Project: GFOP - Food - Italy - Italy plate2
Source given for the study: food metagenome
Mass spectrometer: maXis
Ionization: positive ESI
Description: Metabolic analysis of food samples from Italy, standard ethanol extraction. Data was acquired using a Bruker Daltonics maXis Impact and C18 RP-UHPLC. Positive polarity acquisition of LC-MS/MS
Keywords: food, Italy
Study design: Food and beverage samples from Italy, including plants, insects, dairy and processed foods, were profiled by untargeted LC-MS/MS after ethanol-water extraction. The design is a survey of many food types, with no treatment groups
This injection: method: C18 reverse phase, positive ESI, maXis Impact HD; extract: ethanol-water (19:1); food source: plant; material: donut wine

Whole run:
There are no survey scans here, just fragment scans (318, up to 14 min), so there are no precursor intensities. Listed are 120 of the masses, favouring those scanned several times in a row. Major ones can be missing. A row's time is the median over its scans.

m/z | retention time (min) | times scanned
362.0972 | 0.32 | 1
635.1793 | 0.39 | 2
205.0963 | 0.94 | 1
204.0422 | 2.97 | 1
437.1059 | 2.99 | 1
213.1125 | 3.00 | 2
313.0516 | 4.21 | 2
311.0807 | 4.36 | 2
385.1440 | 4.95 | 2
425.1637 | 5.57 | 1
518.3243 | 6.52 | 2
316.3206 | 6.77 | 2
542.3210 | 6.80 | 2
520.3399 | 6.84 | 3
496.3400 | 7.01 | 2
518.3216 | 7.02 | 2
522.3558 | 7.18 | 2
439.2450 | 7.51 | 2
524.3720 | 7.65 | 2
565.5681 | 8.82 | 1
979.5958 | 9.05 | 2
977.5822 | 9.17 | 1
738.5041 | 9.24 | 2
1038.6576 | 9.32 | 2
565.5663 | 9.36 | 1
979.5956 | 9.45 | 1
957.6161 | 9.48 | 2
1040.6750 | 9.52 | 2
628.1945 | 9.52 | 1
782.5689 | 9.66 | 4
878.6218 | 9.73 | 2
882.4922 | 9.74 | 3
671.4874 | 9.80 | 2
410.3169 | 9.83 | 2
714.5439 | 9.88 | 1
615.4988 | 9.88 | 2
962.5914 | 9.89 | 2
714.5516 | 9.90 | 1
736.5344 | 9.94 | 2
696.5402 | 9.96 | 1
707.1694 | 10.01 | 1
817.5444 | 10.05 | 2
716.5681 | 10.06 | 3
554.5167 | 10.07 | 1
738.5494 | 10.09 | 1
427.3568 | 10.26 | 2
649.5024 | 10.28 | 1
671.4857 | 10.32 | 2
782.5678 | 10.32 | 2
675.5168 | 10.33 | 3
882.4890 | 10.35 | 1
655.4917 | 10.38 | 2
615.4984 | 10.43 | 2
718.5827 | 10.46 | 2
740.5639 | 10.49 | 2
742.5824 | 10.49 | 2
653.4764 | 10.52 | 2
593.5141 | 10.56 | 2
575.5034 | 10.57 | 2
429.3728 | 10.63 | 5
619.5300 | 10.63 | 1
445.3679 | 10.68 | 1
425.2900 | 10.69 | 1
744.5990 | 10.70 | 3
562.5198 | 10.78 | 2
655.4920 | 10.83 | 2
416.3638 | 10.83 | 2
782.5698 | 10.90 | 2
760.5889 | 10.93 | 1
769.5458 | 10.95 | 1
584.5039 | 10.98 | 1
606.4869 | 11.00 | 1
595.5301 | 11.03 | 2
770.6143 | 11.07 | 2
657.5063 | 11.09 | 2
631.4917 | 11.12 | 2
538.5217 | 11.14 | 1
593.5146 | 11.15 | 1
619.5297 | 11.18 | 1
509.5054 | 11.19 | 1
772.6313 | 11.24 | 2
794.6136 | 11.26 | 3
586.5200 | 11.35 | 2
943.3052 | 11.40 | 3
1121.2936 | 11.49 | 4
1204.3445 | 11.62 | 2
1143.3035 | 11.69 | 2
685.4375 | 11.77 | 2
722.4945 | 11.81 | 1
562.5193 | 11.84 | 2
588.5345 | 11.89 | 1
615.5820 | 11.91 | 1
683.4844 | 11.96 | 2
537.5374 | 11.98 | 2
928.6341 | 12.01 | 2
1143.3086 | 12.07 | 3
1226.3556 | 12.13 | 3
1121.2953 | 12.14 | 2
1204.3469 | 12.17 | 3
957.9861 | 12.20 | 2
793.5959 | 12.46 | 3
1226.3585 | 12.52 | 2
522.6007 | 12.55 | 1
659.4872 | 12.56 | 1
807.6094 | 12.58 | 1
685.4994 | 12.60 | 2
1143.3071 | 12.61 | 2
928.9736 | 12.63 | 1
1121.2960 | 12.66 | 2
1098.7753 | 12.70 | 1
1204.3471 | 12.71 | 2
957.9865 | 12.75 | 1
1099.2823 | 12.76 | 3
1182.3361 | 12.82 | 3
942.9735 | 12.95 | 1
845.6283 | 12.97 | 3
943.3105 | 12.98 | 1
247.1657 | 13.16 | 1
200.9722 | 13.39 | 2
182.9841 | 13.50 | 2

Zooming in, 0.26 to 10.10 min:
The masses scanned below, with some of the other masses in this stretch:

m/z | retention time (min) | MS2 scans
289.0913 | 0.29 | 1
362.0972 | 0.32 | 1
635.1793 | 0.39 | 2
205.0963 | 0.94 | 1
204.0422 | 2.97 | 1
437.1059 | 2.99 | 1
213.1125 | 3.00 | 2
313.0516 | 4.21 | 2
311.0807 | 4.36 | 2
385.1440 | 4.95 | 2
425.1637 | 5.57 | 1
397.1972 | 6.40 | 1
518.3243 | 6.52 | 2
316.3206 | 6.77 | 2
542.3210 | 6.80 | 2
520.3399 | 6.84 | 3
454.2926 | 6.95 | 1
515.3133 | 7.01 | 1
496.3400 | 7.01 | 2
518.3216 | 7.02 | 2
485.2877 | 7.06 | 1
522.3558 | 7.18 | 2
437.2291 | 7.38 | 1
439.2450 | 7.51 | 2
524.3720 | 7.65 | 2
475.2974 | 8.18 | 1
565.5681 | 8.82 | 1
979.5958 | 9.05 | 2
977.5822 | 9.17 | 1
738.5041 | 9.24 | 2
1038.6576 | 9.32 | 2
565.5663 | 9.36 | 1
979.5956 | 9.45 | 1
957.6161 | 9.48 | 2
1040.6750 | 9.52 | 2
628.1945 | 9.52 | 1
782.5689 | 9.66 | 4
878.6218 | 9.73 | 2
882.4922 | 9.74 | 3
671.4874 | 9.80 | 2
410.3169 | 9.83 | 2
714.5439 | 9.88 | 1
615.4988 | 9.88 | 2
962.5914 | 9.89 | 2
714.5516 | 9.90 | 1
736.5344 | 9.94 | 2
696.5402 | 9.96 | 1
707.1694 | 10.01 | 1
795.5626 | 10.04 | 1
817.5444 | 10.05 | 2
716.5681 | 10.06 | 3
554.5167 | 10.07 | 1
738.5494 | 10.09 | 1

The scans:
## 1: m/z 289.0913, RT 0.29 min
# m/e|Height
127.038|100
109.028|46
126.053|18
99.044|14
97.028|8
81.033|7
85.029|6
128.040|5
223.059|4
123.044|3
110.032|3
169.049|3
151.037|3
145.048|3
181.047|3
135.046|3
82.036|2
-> Composition C12H17O8+; not identified further. Estimated probability 1.00.
Peaks:
  81.033 C5H5O+
  85.029 C4H5O2+
  97.028 C5H5O2+
  99.044 C5H7O2+
  109.028 C6H5O2+
  127.038 C6H7O3+

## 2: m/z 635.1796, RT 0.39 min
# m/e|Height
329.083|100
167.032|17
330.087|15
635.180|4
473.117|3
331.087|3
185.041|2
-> Ion formula probably C24H36NaO18+. Estimated probability 0.66.
Peaks:
  167.032 C8H7O4+
  635.180 C24H36NaO18+ precursor

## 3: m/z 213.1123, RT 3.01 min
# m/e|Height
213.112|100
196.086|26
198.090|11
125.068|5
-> Ion C12H13N4+, likely [M+H]+ of C12H12N4; structure open. A better scan would help confirm this. Estimated probability 0.85.
Candidates for C12H12N4 [M+H]+, with the chance of each:
  Cc1cc2ncccc2c2nc(N)n(C)c12, p=37%
  not listed, p=63%
Peaks:
  196.086 C12H10N3+ (loss of NH3)
  213.112 C12H13N4+ precursor

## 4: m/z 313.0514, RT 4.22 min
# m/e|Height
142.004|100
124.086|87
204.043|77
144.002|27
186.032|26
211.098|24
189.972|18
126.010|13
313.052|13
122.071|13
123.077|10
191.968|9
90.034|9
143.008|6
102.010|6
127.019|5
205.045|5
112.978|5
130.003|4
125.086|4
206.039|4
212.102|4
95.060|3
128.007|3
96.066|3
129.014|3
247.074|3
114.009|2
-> [M+H]+ of C12H13ClN4O2S; best candidate, uncertain: Cc1cc(C)nc(NS(=O)(=O)c2ccc(N)c(Cl)c2)n1. Estimated probability 0.65. Class: Benzene and substituted derivatives.
Candidates for C12H13ClN4O2S [M+H]+, with the chance of each:
  Cc1cc(C)nc(NS(=O)(=O)c2ccc(N)c(Cl)c2)n1, p=65%
  Cc1cc(C)nc(NS(=O)(=O)c2ccc(N)cc2Cl)n1, p=5%
  not listed, p=30%
Peaks:
  90.034 C6H4N+
  102.010 C4H5ClN+
  112.978 C5H2ClO+
  124.086 C6H10N3+
  126.010 C6H5ClN+
  142.004 C6H5ClNO+
  186.032 C6H8N3O2S+
  189.972 C6H5ClNO2S+
  211.098 C12H11N4+
  313.052 C12H14ClN4O2S+ precursor

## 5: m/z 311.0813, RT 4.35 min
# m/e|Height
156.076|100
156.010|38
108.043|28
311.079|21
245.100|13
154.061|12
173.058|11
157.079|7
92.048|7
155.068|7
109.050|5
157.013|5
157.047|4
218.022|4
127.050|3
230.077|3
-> Likely Sulfadimethoxine, COc1cc(NS(=O)(=O)c2ccc(N)cc2)nc(OC)n1 (C12H14N4O4S, [M+H]+). Estimated probability 0.79. Class: Benzene and substituted derivatives.
Candidates for C12H14N4O4S [M+H]+, with the chance of each:
  Sulfadimethoxine, COc1cc(NS(=O)(=O)c2ccc(N)cc2)nc(OC)n1, p=79%
  sulphamoprine, COc1cc(OC)nc(NS(=O)(=O)c2ccc(N)cc2)n1, p=9%
  Sulfadoxine, COc1ncnc(NS(=O)(=O)c2ccc(N)cc2)c1OC, p=5%
  not listed, p=7%
Peaks:
  92.048 C6H6N+ from *c1ccc(N)cc1
  108.043 C6H6NO+
  154.061 C6H8N3O2+ from *Nc1cc(OC)nc(OC)n1
  156.010 C6H6NO2S+ from *S(=O)(=O)c1ccc(N)cc1
  156.076 C6H10N3O2+ from *Nc1cc(OC)nc(OC)n1
  311.079 C12H15N4O4S+ precursor

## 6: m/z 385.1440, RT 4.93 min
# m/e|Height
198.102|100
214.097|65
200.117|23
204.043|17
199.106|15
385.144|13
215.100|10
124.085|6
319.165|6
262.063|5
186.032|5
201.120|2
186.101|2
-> Ion C18H21N6O2S+, likely [M+H]+ of C18H20N6O2S; structure open. Estimated probability 0.97. Class: Benzene and substituted derivatives.
Candidates for C18H20N6O2S [M+H]+, with the chance of each:
  Cc1cc(C)nc(Nc2ccc(S(=O)(=O)Nc3nc(C)cc(C)n3)cc2)n1 (in silico), p=23%
  not listed, p=77%
Peaks:
  124.085 C6H10N3+
  200.117 C12H14N3+
  214.097 C12H12N3O+
  262.063 C12H12N3O2S+
  319.165 C18H19N6+ (loss of H2O2S)
  385.144 C18H21N6O2S+ precursor

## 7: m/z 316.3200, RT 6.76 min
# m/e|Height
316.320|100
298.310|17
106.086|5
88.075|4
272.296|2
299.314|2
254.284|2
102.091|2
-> Composition C19H42NO2+; not identified further. Estimated probability 1.00.
Peaks:
  254.284 C17H36N+ (loss of C2H6O2)
  298.310 C19H40NO+ (loss of H2O)
  316.320 C19H42NO2+ precursor

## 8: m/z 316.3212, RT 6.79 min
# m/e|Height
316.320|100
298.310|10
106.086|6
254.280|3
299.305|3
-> Composition C19H42NO2+; not identified further. Estimated probability 1.00.
Candidates, with the chance of each:
  FA 19:0, CCCCCCCCCCCCCCCCCCC(=O)O as [M+NH4]+, p=27%
  3-(hexadecylamino)propane-1,2-diol, CCCCCCCCCCCCCCCCNCC(O)CO as [M+H]+, p=6%
  Methyl stearate, CCCCCCCCCCCCCCCCCC(=O)OC as [M+NH4]+, p=4%
  not listed, p=63%
Peaks:
  106.086 C4H12NO2+
  298.310 C19H40NO+ (loss of H2O)
  316.320 C19H42NO2+ precursor

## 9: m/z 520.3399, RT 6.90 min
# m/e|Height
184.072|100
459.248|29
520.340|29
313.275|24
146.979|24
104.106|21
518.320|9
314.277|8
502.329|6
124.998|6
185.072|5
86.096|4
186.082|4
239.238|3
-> A weak lead: LPC 18:2, C26H50NO7P, [M+H]+. Estimated probability 0.54.
Peaks:
  104.106 C5H14NO+
  184.072 C5H15NO4P+
  520.340 C26H51NO7P+ precursor

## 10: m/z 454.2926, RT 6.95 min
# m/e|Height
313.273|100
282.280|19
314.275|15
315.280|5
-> Composition C21H45NO7P+; not identified further. Estimated probability 1.00. Class: Glycerophospholipids.
Peaks:
  313.273 C19H37O3+

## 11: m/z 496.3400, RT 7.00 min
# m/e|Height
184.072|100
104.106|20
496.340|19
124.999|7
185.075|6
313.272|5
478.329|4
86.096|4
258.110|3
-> Fragments are those of a lysophosphatidylcholine. Mass fits LPC 16:0, C24H50NO7P, as [M+H]+.
Peaks:
  104.106 C5H14NO+
  124.999 C2H6O4P+
  184.072 C5H15NO4P+
  313.272 C19H37O3+
  478.329 C24H49NO6P+ (loss of H2O)
  496.340 C24H51NO7P+ precursor

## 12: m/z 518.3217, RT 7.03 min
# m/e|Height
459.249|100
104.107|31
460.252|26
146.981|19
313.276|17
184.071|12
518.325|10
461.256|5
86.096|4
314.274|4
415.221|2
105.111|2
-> Appears at about the same time as scan 11, and together they fit one molecule, C24H50NO7P, as [M+H]+ there and [M+Na]+ here. So this ion is probably C24H50NNaO7P+.

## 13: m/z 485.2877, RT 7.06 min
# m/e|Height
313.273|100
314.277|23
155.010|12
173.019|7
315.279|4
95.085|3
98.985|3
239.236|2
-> LPG 16:0, C22H45O9P, [M+H]+ (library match).
Peaks:
  155.010 C3H8O5P+
  173.019 C3H10O6P+
  239.236 C16H31O+
  313.273 C19H37O3+

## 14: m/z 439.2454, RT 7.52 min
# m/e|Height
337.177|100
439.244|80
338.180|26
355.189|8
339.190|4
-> Ion C25H36NaO5+, likely [M+Na]+ of C25H36O5; structure open. Estimated probability 0.96.
Peaks:
  355.189 C22H27O4+
  439.244 C25H36NaO5+ precursor

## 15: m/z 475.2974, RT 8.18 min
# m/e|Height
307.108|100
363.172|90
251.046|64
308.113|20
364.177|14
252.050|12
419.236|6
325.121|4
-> Ion C28H44O4P+, likely [M+H]+ of C28H43O4P; structure open. Estimated probability 0.90.
Peaks:
  251.046 C12H12O4P+
  307.108 C16H20O4P+
  363.172 C20H28O4P+

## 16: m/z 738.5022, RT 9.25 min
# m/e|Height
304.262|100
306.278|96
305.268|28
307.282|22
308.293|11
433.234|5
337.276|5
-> Ion C41H73NO8P+, likely [M+H]+ of C41H72NO8P; structure open. Estimated probability 0.80. Class: Glycerophospholipids.
Candidates for C41H72NO8P [M+H]+, with the chance of each:
  CCC=CCC=CCC=CCCCCCCCC(=O)OCC(O)COP(=O)(O)OCCNC(=O)CCCCCCCC=CCC=CCCCCC, p=50%
  not listed, p=50%
Peaks:
  304.262 C20H34NO+
  306.278 C20H36NO+
  308.293 C20H38NO+
  433.234 C21H38O7P+

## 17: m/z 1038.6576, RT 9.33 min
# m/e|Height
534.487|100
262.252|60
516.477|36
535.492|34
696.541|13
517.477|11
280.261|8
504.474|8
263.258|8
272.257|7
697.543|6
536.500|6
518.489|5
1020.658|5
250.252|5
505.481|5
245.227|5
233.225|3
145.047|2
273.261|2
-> Ion C52H96NO19+, likely [M+H]+ of C52H95NO19; structure open. Much of the strong signal is not assigned to this ion.

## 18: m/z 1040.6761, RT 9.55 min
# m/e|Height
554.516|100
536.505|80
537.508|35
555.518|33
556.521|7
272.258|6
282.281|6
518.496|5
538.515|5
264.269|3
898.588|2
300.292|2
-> Ion formula probably C52H98NO19+. Much of the strong signal is not assigned to this ion.

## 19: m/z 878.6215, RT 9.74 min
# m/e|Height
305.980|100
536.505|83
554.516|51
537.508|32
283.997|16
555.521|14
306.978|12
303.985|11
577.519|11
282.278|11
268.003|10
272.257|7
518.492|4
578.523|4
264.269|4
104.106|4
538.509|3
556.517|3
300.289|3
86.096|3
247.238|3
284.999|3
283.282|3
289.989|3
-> Ion formula probably C46H88NO14+.

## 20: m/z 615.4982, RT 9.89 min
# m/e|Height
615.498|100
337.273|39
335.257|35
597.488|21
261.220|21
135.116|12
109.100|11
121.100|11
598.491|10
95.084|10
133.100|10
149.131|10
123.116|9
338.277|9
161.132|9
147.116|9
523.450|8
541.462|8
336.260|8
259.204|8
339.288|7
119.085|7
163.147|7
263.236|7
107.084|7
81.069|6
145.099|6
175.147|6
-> Ion formula probably C39H67O5+.
Peaks:
  81.069 C6H9+
  95.084 C7H11+
  107.084 C8H11+
  109.100 C8H13+
  119.085 C9H11+
  121.100 C9H13+
  123.116 C9H15+
  133.100 C10H13+
  135.116 C10H15+
  145.099 C11H13+
  147.116 C11H15+
  149.131 C11H17+
  161.132 C12H17+
  163.147 C12H19+
  175.147 C13H19+
  259.204 C18H27O+
  261.220 C18H29O+
  263.236 C18H31O+
  335.257 C21H35O3+
  337.273 C21H37O3+
  339.288 C21H39O3+
  523.450 C36H59O2+ (loss of C3H8O3)
  615.498 C39H67O5+ precursor

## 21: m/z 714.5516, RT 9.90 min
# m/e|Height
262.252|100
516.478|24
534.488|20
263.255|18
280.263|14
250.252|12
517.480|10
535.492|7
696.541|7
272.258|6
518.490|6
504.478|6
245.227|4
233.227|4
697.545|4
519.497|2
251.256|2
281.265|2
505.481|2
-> A weak lead: HexCer 34:2;O3, C40H75NO9, [M+H]+. Estimated probability 0.53.
Peaks:
  250.252 C17H32N+
  262.252 C18H32N+
  272.258 C16H34NO2+
  280.263 C18H34NO+
  518.490 C34H64NO2+

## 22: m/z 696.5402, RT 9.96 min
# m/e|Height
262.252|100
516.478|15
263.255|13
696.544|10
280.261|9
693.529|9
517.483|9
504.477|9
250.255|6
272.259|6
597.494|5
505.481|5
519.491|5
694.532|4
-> Appears at about the same time as scan 21, and the two masses fit one molecule, C40H75NO9, as [M+H]+ there and [M+H-H2O]+ here. So this ion is probably C40H74NO8+.
Peaks:
  262.252 C18H32N+
  280.261 C18H34NO+
  519.491 C38H63+
  696.544 C40H74NO8+ precursor

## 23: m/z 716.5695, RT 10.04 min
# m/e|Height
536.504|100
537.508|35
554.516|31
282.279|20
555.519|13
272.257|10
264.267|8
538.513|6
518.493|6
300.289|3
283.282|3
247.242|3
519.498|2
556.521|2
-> Mass differences fit C6H10O5 to 554.516, C6H12O6 to 536.504.

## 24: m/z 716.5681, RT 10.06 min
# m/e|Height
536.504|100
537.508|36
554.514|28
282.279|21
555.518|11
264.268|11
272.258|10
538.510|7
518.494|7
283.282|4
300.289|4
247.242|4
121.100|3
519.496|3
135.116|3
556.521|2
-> Composition C40H78NO9+; not identified further.

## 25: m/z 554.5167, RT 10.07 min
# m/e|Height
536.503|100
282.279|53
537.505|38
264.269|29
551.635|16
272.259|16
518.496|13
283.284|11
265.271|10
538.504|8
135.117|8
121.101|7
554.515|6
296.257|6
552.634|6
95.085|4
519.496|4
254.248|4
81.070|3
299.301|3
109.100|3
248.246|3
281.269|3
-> Ion C34H68NO4+, likely [M+H]+ of C34H67NO4; structure open. Estimated probability 0.99. Class: Sphingolipids.
Peaks:
  95.085 C7H11+
  121.101 C9H13+
  135.117 C10H15+
  254.248 C16H32NO+
  282.279 C18H36NO+
  296.257 C18H34NO2+
  536.503 C34H66NO3+ (loss of H2O)
  554.515 C34H68NO4+ precursor

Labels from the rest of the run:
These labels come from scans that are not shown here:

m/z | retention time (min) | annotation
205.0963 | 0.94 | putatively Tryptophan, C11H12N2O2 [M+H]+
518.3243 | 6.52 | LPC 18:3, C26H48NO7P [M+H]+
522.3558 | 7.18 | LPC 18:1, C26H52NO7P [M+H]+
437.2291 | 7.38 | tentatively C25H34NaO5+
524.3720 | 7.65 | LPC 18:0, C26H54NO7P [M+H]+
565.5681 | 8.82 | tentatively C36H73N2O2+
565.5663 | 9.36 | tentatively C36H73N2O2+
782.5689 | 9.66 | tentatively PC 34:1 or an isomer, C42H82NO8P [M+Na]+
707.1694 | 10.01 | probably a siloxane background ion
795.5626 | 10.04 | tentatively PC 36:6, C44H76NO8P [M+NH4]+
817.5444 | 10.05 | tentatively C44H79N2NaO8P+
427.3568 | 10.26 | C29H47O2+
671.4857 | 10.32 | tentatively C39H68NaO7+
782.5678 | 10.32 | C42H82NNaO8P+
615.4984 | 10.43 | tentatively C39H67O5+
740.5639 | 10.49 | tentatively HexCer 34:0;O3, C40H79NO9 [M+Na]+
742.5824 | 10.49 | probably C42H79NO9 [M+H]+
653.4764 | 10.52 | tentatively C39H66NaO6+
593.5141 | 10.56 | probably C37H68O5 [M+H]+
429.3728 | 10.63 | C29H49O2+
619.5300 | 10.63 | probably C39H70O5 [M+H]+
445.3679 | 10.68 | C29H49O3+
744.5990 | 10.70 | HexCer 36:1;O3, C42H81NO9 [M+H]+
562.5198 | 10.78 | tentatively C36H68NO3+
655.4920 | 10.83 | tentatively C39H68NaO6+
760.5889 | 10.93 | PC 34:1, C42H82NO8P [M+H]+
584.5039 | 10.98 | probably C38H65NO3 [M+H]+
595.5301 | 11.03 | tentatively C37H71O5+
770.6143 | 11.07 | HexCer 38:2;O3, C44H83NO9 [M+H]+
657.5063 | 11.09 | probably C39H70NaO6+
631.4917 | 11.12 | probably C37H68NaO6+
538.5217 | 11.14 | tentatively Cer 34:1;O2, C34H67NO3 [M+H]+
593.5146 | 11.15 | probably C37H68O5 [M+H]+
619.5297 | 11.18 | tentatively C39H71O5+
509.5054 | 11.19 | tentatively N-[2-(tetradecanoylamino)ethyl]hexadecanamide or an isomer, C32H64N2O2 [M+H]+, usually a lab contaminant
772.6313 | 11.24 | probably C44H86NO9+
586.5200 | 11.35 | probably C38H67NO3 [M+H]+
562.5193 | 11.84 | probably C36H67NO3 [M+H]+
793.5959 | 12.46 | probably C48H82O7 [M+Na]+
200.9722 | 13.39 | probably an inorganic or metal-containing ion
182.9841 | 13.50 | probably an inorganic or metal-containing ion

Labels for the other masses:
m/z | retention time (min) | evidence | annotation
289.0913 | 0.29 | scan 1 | C12H17O8+
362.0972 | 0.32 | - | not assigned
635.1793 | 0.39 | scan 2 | tentatively C24H36NaO18+
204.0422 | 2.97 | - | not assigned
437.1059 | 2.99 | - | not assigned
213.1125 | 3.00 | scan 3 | probably C12H12N4 [M+H]+
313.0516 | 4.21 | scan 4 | tentatively Cc1cc(C)nc(NS(=O)(=O)c2ccc(N)c(Cl)c2)n1, C12H13ClN4O2S [M+H]+, often an added standard
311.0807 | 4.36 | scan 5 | likely Sulfadimethoxine, C12H14N4O4S [M+H]+, often an added standard
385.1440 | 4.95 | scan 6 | probably C18H20N6O2S [M+H]+
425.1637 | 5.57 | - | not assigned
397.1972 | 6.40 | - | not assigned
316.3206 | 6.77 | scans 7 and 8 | C19H42NO2+
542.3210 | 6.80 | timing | probably [M+Na]+ of the molecule that gives 520.3399 (tentatively LPC 18:2)
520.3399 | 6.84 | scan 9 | tentatively LPC 18:2, C26H50NO7P [M+H]+
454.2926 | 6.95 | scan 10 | C21H45NO7P+
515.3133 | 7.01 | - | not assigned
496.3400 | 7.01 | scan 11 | LPC 16:0, C24H50NO7P [M+H]+
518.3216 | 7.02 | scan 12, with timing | probably [M+Na]+ of the molecule that gives 496.3400 (LPC 16:0)
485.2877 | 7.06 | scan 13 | putatively LPG 16:0, C22H45O9P [M+H]+
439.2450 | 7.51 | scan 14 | probably C25H36O5 [M+Na]+
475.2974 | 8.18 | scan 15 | probably C28H43O4P [M+H]+
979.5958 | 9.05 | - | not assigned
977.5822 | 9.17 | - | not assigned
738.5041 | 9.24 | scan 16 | probably C41H72NO8P [M+H]+
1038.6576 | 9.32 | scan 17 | probably C52H95NO19 [M+H]+ (the spectrum may be mixed)
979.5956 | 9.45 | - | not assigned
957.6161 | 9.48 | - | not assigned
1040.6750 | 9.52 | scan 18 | tentatively C52H98NO19+ (the spectrum may be mixed)
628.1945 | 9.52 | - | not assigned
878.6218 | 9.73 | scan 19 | tentatively C46H88NO14+
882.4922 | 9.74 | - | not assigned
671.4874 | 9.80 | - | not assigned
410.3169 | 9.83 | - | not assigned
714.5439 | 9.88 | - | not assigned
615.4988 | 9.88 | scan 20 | tentatively C39H67O5+
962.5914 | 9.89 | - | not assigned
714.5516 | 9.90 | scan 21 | tentatively HexCer 34:2;O3, C40H75NO9 [M+H]+
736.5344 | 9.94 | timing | probably [M+Na]+ of the molecule that gives 714.5516 (tentatively HexCer 34:2;O3)
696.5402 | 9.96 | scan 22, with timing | probably [M+H-H2O]+ of the molecule that gives 714.5516 (tentatively HexCer 34:2;O3)
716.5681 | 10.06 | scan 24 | probably C40H78NO9+
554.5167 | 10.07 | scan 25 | probably C34H67NO4 [M+H]+
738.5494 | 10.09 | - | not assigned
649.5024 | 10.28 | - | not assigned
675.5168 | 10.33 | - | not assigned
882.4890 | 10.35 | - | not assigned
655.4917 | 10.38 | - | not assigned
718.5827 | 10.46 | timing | probably [M+H]+ of the molecule that gives 740.5639 (tentatively HexCer 34:0;O3)
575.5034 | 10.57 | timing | probably [M+H-H2O]+ of the molecule that gives 593.5141 (C37H68O5)
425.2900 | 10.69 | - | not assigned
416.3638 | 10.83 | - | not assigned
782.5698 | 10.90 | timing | probably [M+Na]+ of the molecule that gives 760.5889 (PC 34:1)
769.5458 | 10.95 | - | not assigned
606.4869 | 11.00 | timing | probably [M+Na]+ of the molecule that gives 584.5039 (C38H65NO3)
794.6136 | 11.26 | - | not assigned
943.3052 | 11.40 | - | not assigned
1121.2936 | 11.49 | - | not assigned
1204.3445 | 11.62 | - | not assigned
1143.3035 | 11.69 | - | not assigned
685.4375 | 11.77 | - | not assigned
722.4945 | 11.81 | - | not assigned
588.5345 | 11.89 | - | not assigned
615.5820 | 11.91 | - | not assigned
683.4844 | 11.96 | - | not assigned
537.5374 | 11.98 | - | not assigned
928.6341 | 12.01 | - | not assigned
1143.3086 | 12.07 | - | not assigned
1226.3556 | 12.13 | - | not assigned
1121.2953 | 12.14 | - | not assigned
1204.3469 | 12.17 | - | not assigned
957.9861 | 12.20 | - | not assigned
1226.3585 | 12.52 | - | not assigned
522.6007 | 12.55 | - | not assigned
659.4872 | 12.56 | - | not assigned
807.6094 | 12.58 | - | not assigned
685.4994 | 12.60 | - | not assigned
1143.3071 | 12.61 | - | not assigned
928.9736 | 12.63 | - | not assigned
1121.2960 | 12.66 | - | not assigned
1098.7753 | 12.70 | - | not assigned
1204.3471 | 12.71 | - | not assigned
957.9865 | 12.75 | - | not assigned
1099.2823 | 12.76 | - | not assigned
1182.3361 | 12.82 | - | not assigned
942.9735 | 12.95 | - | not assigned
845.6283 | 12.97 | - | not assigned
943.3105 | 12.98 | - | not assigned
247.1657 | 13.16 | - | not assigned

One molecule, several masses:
- At 6.84 min, 2 masses probably come from one molecule, tentatively LPC 18:2 (C26H50NO7P): 520.3399 [M+H]+ and 542.3210 [M+Na]+.
- At 7.01 min, 2 masses probably come from one molecule, LPC 16:0 (C24H50NO7P): 496.3400 [M+H]+ and 518.3216 [M+Na]+.
- At 9.90 min, 3 masses probably come from one molecule, tentatively HexCer 34:2;O3 (C40H75NO9): 714.5516 [M+H]+, 736.5344 [M+Na]+ and 696.5402 [M+H-H2O]+.
- At 10.49 min, 2 masses probably come from one molecule, tentatively HexCer 34:0;O3 (C40H79NO9): 740.5639 [M+Na]+ and 718.5827 [M+H]+.
- At 10.56 min, 2 masses probably come from one molecule, C37H68O5: 593.5141 [M+H]+ and 575.5034 [M+H-H2O]+.
- At 10.93 min, 2 masses probably come from one molecule, PC 34:1 (C42H82NO8P): 760.5889 [M+H]+ and 782.5698 [M+Na]+.
- At 10.98 min, 2 masses probably come from one molecule, C38H65NO3: 584.5039 [M+H]+ and 606.4869 [M+Na]+.